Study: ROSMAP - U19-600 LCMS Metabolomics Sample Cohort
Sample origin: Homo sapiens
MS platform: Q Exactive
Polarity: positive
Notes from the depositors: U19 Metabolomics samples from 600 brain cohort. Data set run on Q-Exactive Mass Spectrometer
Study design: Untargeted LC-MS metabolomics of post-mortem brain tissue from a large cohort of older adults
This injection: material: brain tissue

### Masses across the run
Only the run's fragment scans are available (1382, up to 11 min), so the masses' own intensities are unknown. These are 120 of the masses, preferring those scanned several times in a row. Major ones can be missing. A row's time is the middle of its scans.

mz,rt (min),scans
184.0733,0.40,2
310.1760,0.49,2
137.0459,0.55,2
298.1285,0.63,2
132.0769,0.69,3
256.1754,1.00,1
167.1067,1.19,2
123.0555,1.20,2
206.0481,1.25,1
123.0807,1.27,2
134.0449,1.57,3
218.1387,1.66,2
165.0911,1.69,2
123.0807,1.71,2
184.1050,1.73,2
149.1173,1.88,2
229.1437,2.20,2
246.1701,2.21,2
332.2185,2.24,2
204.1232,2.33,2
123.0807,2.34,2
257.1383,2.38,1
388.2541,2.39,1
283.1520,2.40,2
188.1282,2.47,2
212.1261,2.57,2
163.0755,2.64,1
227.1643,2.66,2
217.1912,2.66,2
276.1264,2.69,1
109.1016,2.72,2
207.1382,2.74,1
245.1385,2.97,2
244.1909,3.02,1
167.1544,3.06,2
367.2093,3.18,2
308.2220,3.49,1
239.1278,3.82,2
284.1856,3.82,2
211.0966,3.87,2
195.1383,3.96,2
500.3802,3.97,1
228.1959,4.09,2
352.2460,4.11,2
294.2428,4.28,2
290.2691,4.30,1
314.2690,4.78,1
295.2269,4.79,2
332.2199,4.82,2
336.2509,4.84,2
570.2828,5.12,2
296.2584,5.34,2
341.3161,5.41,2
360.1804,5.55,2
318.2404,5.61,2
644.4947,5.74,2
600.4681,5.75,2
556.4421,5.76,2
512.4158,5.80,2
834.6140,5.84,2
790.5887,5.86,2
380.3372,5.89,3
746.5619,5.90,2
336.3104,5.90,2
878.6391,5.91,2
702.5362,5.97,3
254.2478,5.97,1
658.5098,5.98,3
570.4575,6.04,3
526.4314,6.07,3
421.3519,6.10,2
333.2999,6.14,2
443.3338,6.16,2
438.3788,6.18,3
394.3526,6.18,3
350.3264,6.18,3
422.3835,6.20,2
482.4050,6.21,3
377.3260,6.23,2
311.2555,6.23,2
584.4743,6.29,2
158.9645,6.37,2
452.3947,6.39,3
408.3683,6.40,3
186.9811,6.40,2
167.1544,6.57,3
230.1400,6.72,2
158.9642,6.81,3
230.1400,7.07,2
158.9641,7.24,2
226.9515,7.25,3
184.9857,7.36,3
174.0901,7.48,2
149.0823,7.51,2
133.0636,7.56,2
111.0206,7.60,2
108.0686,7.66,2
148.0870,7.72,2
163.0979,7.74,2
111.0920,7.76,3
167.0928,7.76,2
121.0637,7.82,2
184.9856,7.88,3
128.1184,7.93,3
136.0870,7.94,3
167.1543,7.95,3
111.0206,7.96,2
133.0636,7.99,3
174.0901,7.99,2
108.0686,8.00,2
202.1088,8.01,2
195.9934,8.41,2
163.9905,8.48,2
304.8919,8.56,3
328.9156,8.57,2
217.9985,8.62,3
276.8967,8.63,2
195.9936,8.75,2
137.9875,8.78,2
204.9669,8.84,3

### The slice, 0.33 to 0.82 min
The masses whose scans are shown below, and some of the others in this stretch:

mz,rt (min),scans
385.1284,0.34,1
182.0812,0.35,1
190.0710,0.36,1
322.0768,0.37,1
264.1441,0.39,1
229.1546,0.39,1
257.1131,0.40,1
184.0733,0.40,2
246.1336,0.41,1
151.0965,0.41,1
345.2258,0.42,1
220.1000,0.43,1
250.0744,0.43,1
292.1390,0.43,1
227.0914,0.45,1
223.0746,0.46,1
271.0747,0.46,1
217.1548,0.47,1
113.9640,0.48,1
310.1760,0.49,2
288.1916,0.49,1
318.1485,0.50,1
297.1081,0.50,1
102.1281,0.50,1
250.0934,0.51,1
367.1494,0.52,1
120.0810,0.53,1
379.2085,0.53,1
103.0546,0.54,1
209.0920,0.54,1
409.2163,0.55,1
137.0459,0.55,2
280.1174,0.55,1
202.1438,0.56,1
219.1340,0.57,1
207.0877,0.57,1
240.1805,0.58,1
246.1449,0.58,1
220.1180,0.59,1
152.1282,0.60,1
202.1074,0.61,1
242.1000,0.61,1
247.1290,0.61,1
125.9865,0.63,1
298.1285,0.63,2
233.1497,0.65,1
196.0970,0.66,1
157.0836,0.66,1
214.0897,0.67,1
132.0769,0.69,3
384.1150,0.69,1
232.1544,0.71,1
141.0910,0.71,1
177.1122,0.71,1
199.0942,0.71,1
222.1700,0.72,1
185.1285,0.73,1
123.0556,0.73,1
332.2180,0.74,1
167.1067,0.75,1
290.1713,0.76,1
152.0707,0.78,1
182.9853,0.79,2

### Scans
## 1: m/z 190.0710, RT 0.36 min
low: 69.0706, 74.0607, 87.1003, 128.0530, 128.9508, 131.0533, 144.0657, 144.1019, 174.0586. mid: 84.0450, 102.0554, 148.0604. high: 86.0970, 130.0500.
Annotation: Tentatively N-acetyl-dl-glutamic acid, CC(=O)NC(CCC(=O)O)C(=O)O (C7H11NO5, [M+H]+). (p = 0.62). Class: Carboxylic acids and derivatives.
Structure candidates for C7H11NO5 [M+H]+, most likely first:
- 0.62 N-acetyl-dl-glutamic acid, CC(=O)NC(CCC(=O)O)C(=O)O
- 0.38 something else
Annotated peaks:
- m/z 148.0604 C5H10NO4+ (loss of C2H2O)
- m/z 130.0500 C5H8NO3+ (loss of C2H4O2)
- m/z 102.0554 C4H8NO2+ (loss of C3H4O3)
- m/z 84.0450 C4H6NO+ (loss of C3H6O4)
- m/z 74.0607 C3H8NO+ (loss of C4H4O4)

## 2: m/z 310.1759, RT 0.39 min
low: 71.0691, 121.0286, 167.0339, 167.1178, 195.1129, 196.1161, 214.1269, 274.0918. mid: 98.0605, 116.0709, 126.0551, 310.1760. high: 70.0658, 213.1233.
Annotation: [M+H]+ of C15H23N3O4; probably Pro-Pro-Pro, O=C(O)C1CCCN1C(=O)C1CCCN1C(=O)C1CCCN1 or a near isomer. (p = 0.78). Class: Polypeptides.
Annotated peaks:
- m/z 310.1760 precursor
- m/z 213.1233 C10H17N2O3+ (loss of C5H7NO)
- m/z 195.1129 C10H15N2O2+ (loss of C5H9NO2)
- m/z 167.1178 C9H15N2O+ (loss of C6H9NO3)
- m/z 126.0551 C6H8NO2+ (loss of C9H16N2O2)
- m/z 116.0709 C5H10NO2+ (loss of C10H14N2O2)
- m/z 98.0605 C5H8NO+
- m/z 70.0658 C4H8N+

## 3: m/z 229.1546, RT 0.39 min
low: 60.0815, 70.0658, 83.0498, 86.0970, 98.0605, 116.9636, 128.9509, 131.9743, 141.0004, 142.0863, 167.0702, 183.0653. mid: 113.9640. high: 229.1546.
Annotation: Composition C11H21N2O3+; not identified further. This scan alone may not settle the call.

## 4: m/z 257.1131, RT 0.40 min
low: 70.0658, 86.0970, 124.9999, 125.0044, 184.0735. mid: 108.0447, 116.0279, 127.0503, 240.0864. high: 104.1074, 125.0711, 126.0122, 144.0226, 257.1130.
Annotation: Tentatively 1-(beta-Ribofuranosyl)-1,4-dihydronicotinamide, NC(=O)C1=CN(C2OC(CO)C(O)C2O)C=CC1 (C11H16N2O5, [M+H]+). (p = 0.62).
Structure candidates for C11H16N2O5 [M+H]+, most likely first:
- 0.62 1-(beta-Ribofuranosyl)-1,4-dihydronicotinamide, NC(=O)C1=CN(C2OC(CO)C(O)C2O)C=CC1
- 0.38 something else
Annotated peaks:
- m/z 257.1130 precursor
- m/z 127.0503 C5H7N2O2+ (loss of C6H10O3)
- m/z 125.0711 C6H9N2O+ (loss of C5H8O4)
- m/z 108.0447 C6H6NO+ (loss of C5H11NO4)
- m/z 104.1074 C5H14NO+ (loss of C6H3NO4)
- m/z 86.0970 C5H12N+ (loss of C6H5NO5)
- m/z 70.0658 C4H8N+ (loss of C7H9NO5)

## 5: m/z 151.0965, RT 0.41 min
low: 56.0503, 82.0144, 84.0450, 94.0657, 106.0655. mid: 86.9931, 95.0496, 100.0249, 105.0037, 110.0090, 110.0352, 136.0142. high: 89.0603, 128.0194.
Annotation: Composition C6H15O4+; not identified further. Some main peaks are unassigned, so the spectrum may be mixed.

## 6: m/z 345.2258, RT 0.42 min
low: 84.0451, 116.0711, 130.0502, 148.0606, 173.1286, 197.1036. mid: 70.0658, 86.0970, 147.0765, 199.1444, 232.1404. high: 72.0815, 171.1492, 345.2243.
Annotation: Fragments with one fitting formula: 173.1286 C8H17N2O2+, 171.1492 C9H19N2O+, 130.0502 C5H8NO3+, 116.0711 C5H10NO2+, 86.0970 C5H12N+, 84.0451 C4H6NO+, 72.0815 C4H10N+, 70.0658 C4H8N+. Commonly read as 86.0970 (leucine or isoleucine immonium), 70.0658 (proline immonium), though other structures fit.

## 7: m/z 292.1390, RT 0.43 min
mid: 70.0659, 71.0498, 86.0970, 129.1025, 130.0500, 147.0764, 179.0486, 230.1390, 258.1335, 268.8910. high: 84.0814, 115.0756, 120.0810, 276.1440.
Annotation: Composition C12H22NO7+; not identified further. (p = 0.92).
Annotated peaks:
- m/z 230.1390 C11H20NO4+ (loss of CH2O3)
- m/z 130.0500 C5H8NO3+ (loss of C7H14O4)
- m/z 120.0810 C8H10N+
- m/z 115.0756 C6H11O2+ (loss of C6H11NO5)
- m/z 86.0970 C5H12N+
- m/z 84.0814 C5H10N+
- m/z 71.0498 C4H7O+
- m/z 70.0659 C4H8N+

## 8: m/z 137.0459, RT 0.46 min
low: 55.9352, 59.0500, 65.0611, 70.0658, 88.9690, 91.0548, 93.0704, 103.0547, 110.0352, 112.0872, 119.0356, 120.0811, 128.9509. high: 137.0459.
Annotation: C5H5N4O+; most likely C5H4N4O as [M+H]+. No structure assigned.

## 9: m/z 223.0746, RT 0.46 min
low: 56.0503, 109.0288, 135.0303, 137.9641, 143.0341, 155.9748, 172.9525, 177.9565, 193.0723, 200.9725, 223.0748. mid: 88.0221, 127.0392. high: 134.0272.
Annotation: [M+H]+ of C7H14N2O4S, probably Cystathionine, NC(CCSCC(N)C(=O)O)C(=O)O. (p = 0.76). Class: Carboxylic acids and derivatives.
Structure candidates for C7H14N2O4S [M+H]+, most likely first:
- 0.76 Cystathionine, NC(CCSCC(N)C(=O)O)C(=O)O
- 0.24 something else
Annotated peaks:
- m/z 223.0748 precursor
- m/z 134.0272 C4H8NO2S+ (loss of C3H7NO2)
- m/z 127.0392 C6H7O3+
- m/z 109.0288 C6H5O2+
- m/z 88.0221 C3H6NS+ (loss of C4H9NO4)
- m/z 56.0503 C3H6N+ (loss of C4H9NO4S)

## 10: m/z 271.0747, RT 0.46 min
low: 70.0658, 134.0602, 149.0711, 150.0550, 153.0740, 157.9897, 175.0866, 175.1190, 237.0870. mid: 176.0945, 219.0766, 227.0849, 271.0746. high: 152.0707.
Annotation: C11H15N2O4S+; most likely C11H14N2O4S as [M+H]+. No structure assigned. (p = 0.77).
Structure candidates for C11H14N2O4S [M+H]+, most likely first:
- 0.23 Cc1ncc(CO)c(C2NC(C(=O)O)CS2)c1O
- 0.04 Cc1ncc(CO)c(C=NC(CS)C(=O)O)c1O (in silico)
- 0.73 something else
Annotated peaks:
- m/z 271.0746 precursor
- m/z 237.0870 C11H13N2O4+ (loss of H2S)
- m/z 227.0849 C10H15N2O2S+ (loss of CO2)
- m/z 219.0766 C11H11N2O3+
- m/z 176.0945 C10H12N2O+•
- m/z 175.0866 C10H11N2O+ (loss of CH4O3S)
- m/z 152.0707 C8H10NO2+ (loss of C3H5NO2S)
- m/z 150.0550 C8H8NO2+ (loss of C3H7NO2S)
- m/z 134.0602 C8H8NO+ (loss of C3H7NO3S)
- m/z 70.0658 C4H8N+

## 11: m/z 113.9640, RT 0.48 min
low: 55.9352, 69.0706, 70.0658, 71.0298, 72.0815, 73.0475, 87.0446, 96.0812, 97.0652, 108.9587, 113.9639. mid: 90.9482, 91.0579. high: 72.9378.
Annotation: Reads as iron adduct ion (FeC2H4NO+). (p = 0.97)

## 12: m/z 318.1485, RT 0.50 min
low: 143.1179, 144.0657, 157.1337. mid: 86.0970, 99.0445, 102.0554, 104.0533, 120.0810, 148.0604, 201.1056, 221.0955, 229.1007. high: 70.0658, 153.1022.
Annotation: [M+H]+ of C13H23N3O4S; a weak lead is Pro-Met-Ala, CSCCC(NC(=O)C1CCCN1)C(=O)NC(C)C(=O)O or something close to it. (p = 0.62). Class: Carboxylic acids and derivatives.
Annotated peaks:
- m/z 229.1007 C10H17N2O2S+ (loss of C3H7NO2)
- m/z 221.0955 C8H17N2O3S+ (loss of C5H7NO)
- m/z 201.1056 C9H17N2OS+ (loss of C4H7NO3)
- m/z 157.1337 C8H17N2O+ (loss of C5H7NO3S)
- m/z 153.1022 C8H13N2O+ (loss of C5H11NO3S)
- m/z 148.0604 C5H10NO4+ (loss of C8H14N2S)
- m/z 144.0657 C6H10NO3+ (loss of C7H14N2OS)
- m/z 143.1179 C7H15N2O+ (loss of C6H9NO3S)
- m/z 120.0810 C8H10N+ (loss of C5H14N2O4S)
- m/z 104.0533 C4H10NS+
- m/z 102.0554 C4H8NO2+
- m/z 99.0445 C5H7O2+
- m/z 86.0970 C5H12N+
- m/z 70.0658 C4H8N+

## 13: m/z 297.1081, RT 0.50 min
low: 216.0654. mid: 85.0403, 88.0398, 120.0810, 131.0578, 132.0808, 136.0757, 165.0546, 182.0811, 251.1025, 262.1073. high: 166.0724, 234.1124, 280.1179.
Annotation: [M+H]+ of C13H16N2O6; a weak lead is Aspartyltyrosine, NC(CC(=O)O)C(=O)NC(Cc1ccc(O)cc1)C(=O)O or something close to it. (p = 0.59). Class: Carboxylic acids and derivatives.
Annotated peaks:
- m/z 251.1025 C12H15N2O4+ (loss of CH2O2)
- m/z 216.0654 C12H10NO3+
- m/z 182.0811 C9H12NO3+ (loss of C4H5NO3)
- m/z 166.0724 C5H12NO5+ (loss of C8H5NO)
- m/z 165.0546 C9H9O3+ (loss of C4H8N2O3)
- m/z 136.0757 C8H10NO+ (loss of C5H7NO5)
- m/z 132.0808 C9H10N+ (loss of C4H7NO6)
- m/z 120.0810 C8H10N+ (loss of C5H7NO6)
- m/z 88.0398 C3H6NO2+
- m/z 85.0403 C3H5N2O+

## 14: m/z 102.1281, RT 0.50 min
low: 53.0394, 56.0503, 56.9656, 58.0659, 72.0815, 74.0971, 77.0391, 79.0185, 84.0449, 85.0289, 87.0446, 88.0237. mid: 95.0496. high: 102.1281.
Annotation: Composition C6H16N+; not identified further. This scan alone may not settle the call.

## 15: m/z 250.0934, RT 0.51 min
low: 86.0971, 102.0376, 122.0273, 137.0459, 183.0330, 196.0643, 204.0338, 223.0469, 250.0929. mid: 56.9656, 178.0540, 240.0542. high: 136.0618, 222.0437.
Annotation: Composition C10H12N5O3+; not identified further. This scan alone may not settle the call. Some main peaks are unassigned, so the spectrum may be mixed.

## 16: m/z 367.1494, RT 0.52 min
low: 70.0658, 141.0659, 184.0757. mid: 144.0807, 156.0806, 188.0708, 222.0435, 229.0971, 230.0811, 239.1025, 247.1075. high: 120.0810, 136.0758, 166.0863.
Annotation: C17H23N2O7+; most likely C17H22N2O7 as [M+H]+. No structure assigned. (p = 0.77).
Structure candidates for C17H22N2O7 [M+H]+, most likely first:
- 0.28 Tryptophan 2-C-mannoside, NC(Cc1c(C2OC(CO)C(O)C(O)C2O)[nH]c2ccccc12)C(=O)O
- 0.07 1-beta-D-Glucopyranosyl-L-tryptophan, NC(Cc1cn(C2OC(CO)C(O)C(O)C2O)c2ccccc12)C(=O)O
- 0.65 something else
Annotated peaks:
- m/z 239.1025 C11H15N2O4+ (loss of C6H8O3)
- m/z 230.0811 C13H12NO3+ (loss of C4H11NO4)
- m/z 229.0971 C13H13N2O2+ (loss of C4H10O5)
- m/z 188.0708 C11H10NO2+ (loss of C6H13NO5)
- m/z 184.0757 C12H10NO+ (loss of C5H13NO6)
- m/z 166.0863 C9H12NO2+
- m/z 156.0806 C11H10N+
- m/z 144.0807 C10H10N+
- m/z 141.0659 C6H9N2O2+
- m/z 136.0758 C8H10NO+
- m/z 120.0810 C8H10N+
- m/z 70.0658 C4H8N+

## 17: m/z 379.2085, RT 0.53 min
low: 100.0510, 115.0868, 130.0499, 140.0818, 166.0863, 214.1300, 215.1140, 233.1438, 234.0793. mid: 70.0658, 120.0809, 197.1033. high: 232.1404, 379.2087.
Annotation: [M+H]+ of C17H26N6O4; probably Gly-Arg-Phe, NCC(=O)NC(CCCN=C(N)N)C(=O)NC(Cc1ccccc1)C(=O)O or a near isomer. (p = 0.70). Class: Polypeptides.
Annotated peaks:
- m/z 379.2087 precursor
- m/z 232.1404 C8H18N5O3+ (loss of C9H9NO)
- m/z 215.1140 C8H15N4O3+ (loss of C9H12N2O)
- m/z 214.1300 C8H16N5O2+ (loss of C9H11NO2)
- m/z 197.1033 C8H13N4O2+ (loss of C9H14N2O2)
- m/z 166.0863 C9H12NO2+
- m/z 140.0818 C6H10N3O+
- m/z 130.0499 C5H8NO3+
- m/z 120.0809 C8H10N+
- m/z 115.0868 C5H11N2O+
- m/z 100.0510 C3H6N3O+
- m/z 70.0658 C4H8N+

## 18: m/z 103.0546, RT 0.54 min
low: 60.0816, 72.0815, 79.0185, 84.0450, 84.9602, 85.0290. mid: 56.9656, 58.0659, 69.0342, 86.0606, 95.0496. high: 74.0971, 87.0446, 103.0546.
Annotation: Best ion formula, uncertain: C8H7+. Possibly formed in the source.

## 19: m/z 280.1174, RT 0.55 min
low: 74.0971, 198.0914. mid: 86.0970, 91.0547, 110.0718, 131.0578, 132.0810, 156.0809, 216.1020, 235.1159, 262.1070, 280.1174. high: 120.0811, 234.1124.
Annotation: Best ion formula, uncertain: C14H18NO5+. (p = 0.59).
Annotated peaks:
- m/z 280.1174 precursor
- m/z 234.1124 C13H16NO3+ (loss of CH2O2)
- m/z 216.1020 C13H14NO2+ (loss of CH2O2 + H2O)
- m/z 198.0914 C13H12NO+
- m/z 156.0809 C11H10N+ (loss of C3H8O5)
- m/z 132.0810 C9H10N+ (loss of C5H8O5)
- m/z 120.0811 C8H10N+ (loss of C6H8O5)
- m/z 91.0547 C7H7+ (loss of C7H11NO5)
- m/z 86.0970 C5H12N+ (loss of C9H6O5)
- m/z 74.0971 C4H12N+

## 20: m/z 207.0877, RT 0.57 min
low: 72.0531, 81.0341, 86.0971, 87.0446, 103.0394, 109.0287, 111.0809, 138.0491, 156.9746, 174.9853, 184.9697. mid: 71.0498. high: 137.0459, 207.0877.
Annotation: C9H11N4O2+; most likely C9H10N4O2 as [M+H]+. No structure assigned. (p = 0.81).
Structure candidates for C9H10N4O2 [M+H]+, most likely first:
- 0.09 CC(=O)CCn1cnc2c(=O)[nH]cnc21 (in silico)
- 0.05 CC(=O)CCn1cnc2nc[nH]c(=O)c21 (in silico)
- 0.04 9-(oxolan-2-yl)-1H-purin-6-one, O=c1[nH]cnc2c1ncn2C1CCCO1
- 0.03 9-[(Z)-4-hydroxybut-2-enyl]-1H-purin-6-one, O=c1[nH]cnc2c1ncn2CC=CCO
- 0.79 something else
Annotated peaks:
- m/z 207.0877 precursor
- m/z 137.0459 C5H5N4O+ (loss of C4H6O)
- m/z 71.0498 C4H7O+ (loss of C5H4N4O)

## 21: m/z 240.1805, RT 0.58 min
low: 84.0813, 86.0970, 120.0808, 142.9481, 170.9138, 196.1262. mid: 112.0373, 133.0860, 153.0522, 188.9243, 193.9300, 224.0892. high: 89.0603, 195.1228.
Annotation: Tentatively 3,6,9,12-Tetraoxatetradecan-1-ol, CCOCCOCCOCCOCCO (C10H22O5, [M+NH4]+).

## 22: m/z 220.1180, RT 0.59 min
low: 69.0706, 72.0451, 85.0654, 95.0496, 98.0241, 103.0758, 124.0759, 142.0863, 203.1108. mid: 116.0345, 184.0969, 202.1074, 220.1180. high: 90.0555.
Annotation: Neutral formula C9H17NO5 ([M+H]+); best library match pantothenic acid, SMILES CC(C)(CO)C(O)C(=O)NCCC(=O)O. Belongs to Organic oxygen compounds / Organooxygen compounds.
Annotated peaks:
- m/z 220.1180 precursor
- m/z 202.1074 C9H16NO4+ (loss of H2O)
- m/z 184.0969 C9H14NO3+ (loss of 2 H2O)
- m/z 142.0863 C7H12NO2+ (loss of C2H6O3)
- m/z 124.0759 C7H10NO+
- m/z 116.0345 C4H6NO3+ (*C(=O)NCCC(=O)O)
- m/z 103.0758 C5H11O2+ (*C(O)C(C)(C)CO)
- m/z 98.0241 C4H4NO2+
- m/z 95.0496 C6H7O+
- m/z 90.0555 C3H8NO2+ (loss of C6H10O3)
- m/z 85.0654 C5H9O+ (loss of C4H9NO4)
- m/z 72.0451 C3H6NO+ (loss of C6H12O4)
- m/z 69.0706 C5H9+ (loss of C4H9NO5)

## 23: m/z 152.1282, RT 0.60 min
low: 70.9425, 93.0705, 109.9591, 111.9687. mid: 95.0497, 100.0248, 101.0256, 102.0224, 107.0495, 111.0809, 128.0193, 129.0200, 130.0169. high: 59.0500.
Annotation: C6H18NO3+; most likely C6H14O3 as [M+NH4]+. No structure assigned. Some main peaks are unassigned, so the spectrum may be mixed.

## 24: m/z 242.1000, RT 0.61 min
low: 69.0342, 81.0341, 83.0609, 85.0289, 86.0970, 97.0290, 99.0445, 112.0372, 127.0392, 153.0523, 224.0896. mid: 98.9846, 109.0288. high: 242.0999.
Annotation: Elutes with scan 22, and together they fit one molecule, C9H17NO5, as [M+H]+ there and [M+Na]+ here. [M+Na]+ of C9H17NO5, probably pantothenic acid, CC(C)(CO)C(O)C(=O)NCCC(=O)O. (p = 0.80).
Structure candidates for C9H17NO5 [M+Na]+, most likely first:
- 0.80 pantothenic acid, CC(C)(CO)C(O)C(=O)NCCC(=O)O
- 0.20 something else
Annotated peaks:
- m/z 242.0999 precursor
- m/z 224.0896 C9H15NNaO4+ (loss of H2O)
- m/z 153.0523 C6H10NaO3+ (loss of C3H7NO2)
- m/z 127.0392 C6H7O3+
- m/z 112.0372 C3H7NNaO2+ (loss of C6H10O3)
- m/z 109.0288 C6H5O2+
- m/z 99.0445 C5H7O2+ (loss of C4H10NNaO3)
- m/z 97.0290 C5H5O2+
- m/z 86.0970 C5H12N+ (loss of C4H5NaO5)
- m/z 85.0289 C4H5O2+ (loss of C5H12NNaO3)
- m/z 81.0341 C5H5O+
- m/z 69.0342 C4H5O+ (loss of C5H12NNaO4)

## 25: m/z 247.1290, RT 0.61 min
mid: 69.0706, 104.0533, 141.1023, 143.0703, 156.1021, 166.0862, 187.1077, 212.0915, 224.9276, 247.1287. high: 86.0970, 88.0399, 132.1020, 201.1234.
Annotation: C10H19N2O5+; most likely C10H18N2O5 as [M+H]+. No structure assigned. (p = 0.97). Class: Carboxylic acids and derivatives.
Annotated peaks:
- m/z 247.1287 precursor
- m/z 212.0915 C10H14NO4+ (loss of H2O + NH3)
- m/z 201.1234 C9H17N2O3+ (loss of CH2O2)
- m/z 187.1077 C8H15N2O3+ (loss of C2H4O2)
- m/z 166.0862 C9H12NO2+
- m/z 156.1021 C8H14NO2+ (loss of C2H5NO3)
- m/z 143.0703 C7H11O3+ (loss of C3H8N2O2)
- m/z 141.1023 C7H13N2O+ (loss of C3H6O4)
- m/z 132.1020 C6H14NO2+ (loss of C4H5NO3)
- m/z 88.0399 C3H6NO2+ (loss of C7H13NO3)
- m/z 86.0970 C5H12N+ (loss of C5H7NO5)
- m/z 69.0706 C5H9+ (loss of C5H10N2O5)

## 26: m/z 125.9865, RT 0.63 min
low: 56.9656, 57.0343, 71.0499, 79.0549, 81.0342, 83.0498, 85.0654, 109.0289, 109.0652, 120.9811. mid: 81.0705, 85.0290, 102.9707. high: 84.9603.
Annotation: Reads as calcium adduct ion (CaC3H4NO2+). (p = 0.67)

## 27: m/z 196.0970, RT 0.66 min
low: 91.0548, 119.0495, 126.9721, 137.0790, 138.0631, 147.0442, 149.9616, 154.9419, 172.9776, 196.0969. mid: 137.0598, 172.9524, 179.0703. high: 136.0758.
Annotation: [M+H]+ of C10H13NO3, probably Tyrosine methyl ester, COC(=O)C(N)Cc1ccc(O)cc1. (p = 0.77). Class: Carboxylic acids and derivatives.
Structure candidates for C10H13NO3 [M+H]+, most likely first:
- 0.77 Tyrosine methyl ester, COC(=O)C(N)Cc1ccc(O)cc1
- 0.23 something else
Annotated peaks:
- m/z 196.0969 precursor
- m/z 179.0703 C10H11O3+ (loss of NH3)
- m/z 147.0442 C9H7O2+
- m/z 137.0598 C8H9O2+ (loss of C2H5NO)
- m/z 136.0758 C8H10NO+ tyrosine immonium
- m/z 119.0495 C8H7O+ (loss of C2H7NO2)
- m/z 91.0548 C7H7+ benzyl/tropylium

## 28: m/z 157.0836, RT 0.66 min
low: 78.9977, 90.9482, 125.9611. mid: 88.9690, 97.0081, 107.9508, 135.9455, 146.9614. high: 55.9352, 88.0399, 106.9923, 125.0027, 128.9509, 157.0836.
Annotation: Elutes with scan 23, and the two masses fit one molecule, C6H14O3, as [M+NH4]+ there and [M+Na]+ here. The ion is then C6H14NaO3+.

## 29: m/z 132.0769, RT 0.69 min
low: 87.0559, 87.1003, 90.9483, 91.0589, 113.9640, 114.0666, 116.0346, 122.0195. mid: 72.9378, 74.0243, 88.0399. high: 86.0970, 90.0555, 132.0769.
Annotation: [M+H]+ of C4H9N3O2, probably Creatine, CN(CC(=O)O)C(=N)N. (p = 0.85). Class: Carboxylic acids and derivatives.
Structure candidates for C4H9N3O2 [M+H]+, most likely first:
- 0.85 Creatine, CN(CC(=O)O)C(=N)N
- 0.15 something else
Annotated peaks:
- m/z 132.0769 precursor
- m/z 90.0555 C3H8NO2+ (loss of CH2N2)
- m/z 88.0399 C3H6NO2+ (loss of CH4N2)
- m/z 74.0243 C2H4NO2+ (loss of C2H6N2)

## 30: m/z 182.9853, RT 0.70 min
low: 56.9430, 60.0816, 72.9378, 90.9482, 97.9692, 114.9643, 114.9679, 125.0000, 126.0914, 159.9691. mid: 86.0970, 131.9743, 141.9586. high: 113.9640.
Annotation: Reads as inorganic or metal-containing ion. (p = 0.80)

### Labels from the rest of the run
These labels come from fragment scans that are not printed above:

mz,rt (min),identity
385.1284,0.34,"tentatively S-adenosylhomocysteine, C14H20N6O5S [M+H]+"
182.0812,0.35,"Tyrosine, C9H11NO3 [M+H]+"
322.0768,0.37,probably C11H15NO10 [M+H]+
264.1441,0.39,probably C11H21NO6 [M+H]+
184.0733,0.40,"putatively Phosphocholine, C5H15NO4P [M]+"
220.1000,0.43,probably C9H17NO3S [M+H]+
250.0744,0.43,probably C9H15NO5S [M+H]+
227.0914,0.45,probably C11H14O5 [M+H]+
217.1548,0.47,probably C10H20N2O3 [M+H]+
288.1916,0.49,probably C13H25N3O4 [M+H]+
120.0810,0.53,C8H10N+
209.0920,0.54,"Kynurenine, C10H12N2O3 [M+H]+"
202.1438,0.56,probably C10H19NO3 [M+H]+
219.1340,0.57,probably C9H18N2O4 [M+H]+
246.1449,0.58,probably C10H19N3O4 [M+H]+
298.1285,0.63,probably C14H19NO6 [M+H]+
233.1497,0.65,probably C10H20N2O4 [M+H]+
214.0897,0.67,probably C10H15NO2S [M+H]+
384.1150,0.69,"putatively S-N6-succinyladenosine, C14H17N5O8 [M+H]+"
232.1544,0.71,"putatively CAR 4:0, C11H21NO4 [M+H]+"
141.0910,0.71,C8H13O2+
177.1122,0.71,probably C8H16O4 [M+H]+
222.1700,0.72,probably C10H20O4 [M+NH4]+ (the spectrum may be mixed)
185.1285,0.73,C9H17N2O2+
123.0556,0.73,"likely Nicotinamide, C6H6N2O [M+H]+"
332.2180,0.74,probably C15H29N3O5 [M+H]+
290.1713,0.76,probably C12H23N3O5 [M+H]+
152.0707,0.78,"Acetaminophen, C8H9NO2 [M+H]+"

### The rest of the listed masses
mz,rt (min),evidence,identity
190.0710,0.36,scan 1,"tentatively N-acetyl-dl-glutamic acid, C7H11NO5 [M+H]+"
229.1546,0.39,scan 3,probably C11H21N2O3+
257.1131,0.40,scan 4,"tentatively 1-(beta-Ribofuranosyl)-1,4-dihydronicotinamide, C11H16N2O5 [M+H]+"
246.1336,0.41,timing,probably [M+H-H2O]+ of the molecule that gives 264.1441 (C11H21NO6)
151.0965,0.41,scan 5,probably C6H15O4+ (the spectrum may be mixed)
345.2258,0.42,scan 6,unknown
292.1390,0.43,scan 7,C12H22NO7+
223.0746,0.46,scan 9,"likely Cystathionine, C7H14N2O4S [M+H]+"
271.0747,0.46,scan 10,probably C11H14N2O4S [M+H]+
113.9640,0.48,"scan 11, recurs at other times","probably an iron adduct ion (perhaps background, or a peak's tail)"
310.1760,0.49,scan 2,"likely Pro-Pro-Pro or an isomer, C15H23N3O4 [M+H]+"
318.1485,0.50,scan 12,"tentatively Pro-Met-Ala or an isomer, C13H23N3O4S [M+H]+"
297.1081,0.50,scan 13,"tentatively Aspartyltyrosine or an isomer, C13H16N2O6 [M+H]+"
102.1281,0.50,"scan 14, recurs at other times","probably C6H16N+ (perhaps background, or a peak's tail)"
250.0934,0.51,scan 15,probably C10H12N5O3+ (the spectrum may be mixed)
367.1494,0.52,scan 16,probably C17H22N2O7 [M+H]+
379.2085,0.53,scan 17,"likely Gly-Arg-Phe or an isomer, C17H26N6O4 [M+H]+"
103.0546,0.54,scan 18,tentatively C8H7+
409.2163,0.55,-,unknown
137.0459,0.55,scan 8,probably C5H4N4O [M+H]+
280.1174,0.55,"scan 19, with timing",probably [M+H-H2O]+ of the molecule that gives 298.1285 (C14H19NO6)
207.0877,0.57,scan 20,probably C9H10N4O2 [M+H]+
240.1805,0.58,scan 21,"tentatively 3,6,9,12-Tetraoxatetradecan-1-ol, C10H22O5 [M+NH4]+, usually a lab contaminant"
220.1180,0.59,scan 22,"putatively pantothenic acid, C9H17NO5 [M+H]+"
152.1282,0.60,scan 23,probably C6H14O3 [M+NH4]+ (the spectrum may be mixed)
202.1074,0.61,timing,probably [M+H-H2O]+ of the molecule that gives 220.1180 (putatively pantothenic acid)
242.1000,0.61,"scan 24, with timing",probably [M+Na]+ of the molecule that gives 220.1180 (putatively pantothenic acid)
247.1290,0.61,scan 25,probably C10H18N2O5 [M+H]+
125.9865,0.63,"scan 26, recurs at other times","probably a calcium adduct ion (perhaps background, or a peak's tail)"
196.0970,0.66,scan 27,"likely Tyrosine methyl ester, C10H13NO3 [M+H]+"
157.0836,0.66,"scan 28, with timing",probably [M+Na]+ of the molecule that gives 152.1282 (C6H14O3)
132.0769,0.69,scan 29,"likely Creatine, C4H9N3O2 [M+H]+"
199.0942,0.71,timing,probably [M+Na]+ of the molecule that gives 177.1122 (C8H16O4)
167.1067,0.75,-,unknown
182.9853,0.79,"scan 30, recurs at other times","probably an inorganic or metal-containing ion (perhaps background, or a peak's tail)"

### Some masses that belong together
- At 0.39 min, 2 masses probably come from one molecule, C11H21NO6: 264.1441 [M+H]+ and 246.1336 [M+H-H2O]+.
- At 0.59 min, 3 masses probably come from one molecule, putatively pantothenic acid (C9H17NO5): 220.1180 [M+H]+, 242.1000 [M+Na]+ and 202.1074 [M+H-H2O]+.
- At 0.60 min, 2 masses probably come from one molecule, C6H14O3: 152.1282 [M+NH4]+ and 157.0836 [M+Na]+.
- At 0.63 min, 2 masses probably come from one molecule, C14H19NO6: 298.1285 [M+H]+ and 280.1174 [M+H-H2O]+.
- At 0.71 min, 2 masses probably come from one molecule, C8H16O4: 177.1122 [M+H]+ and 199.0942 [M+Na]+.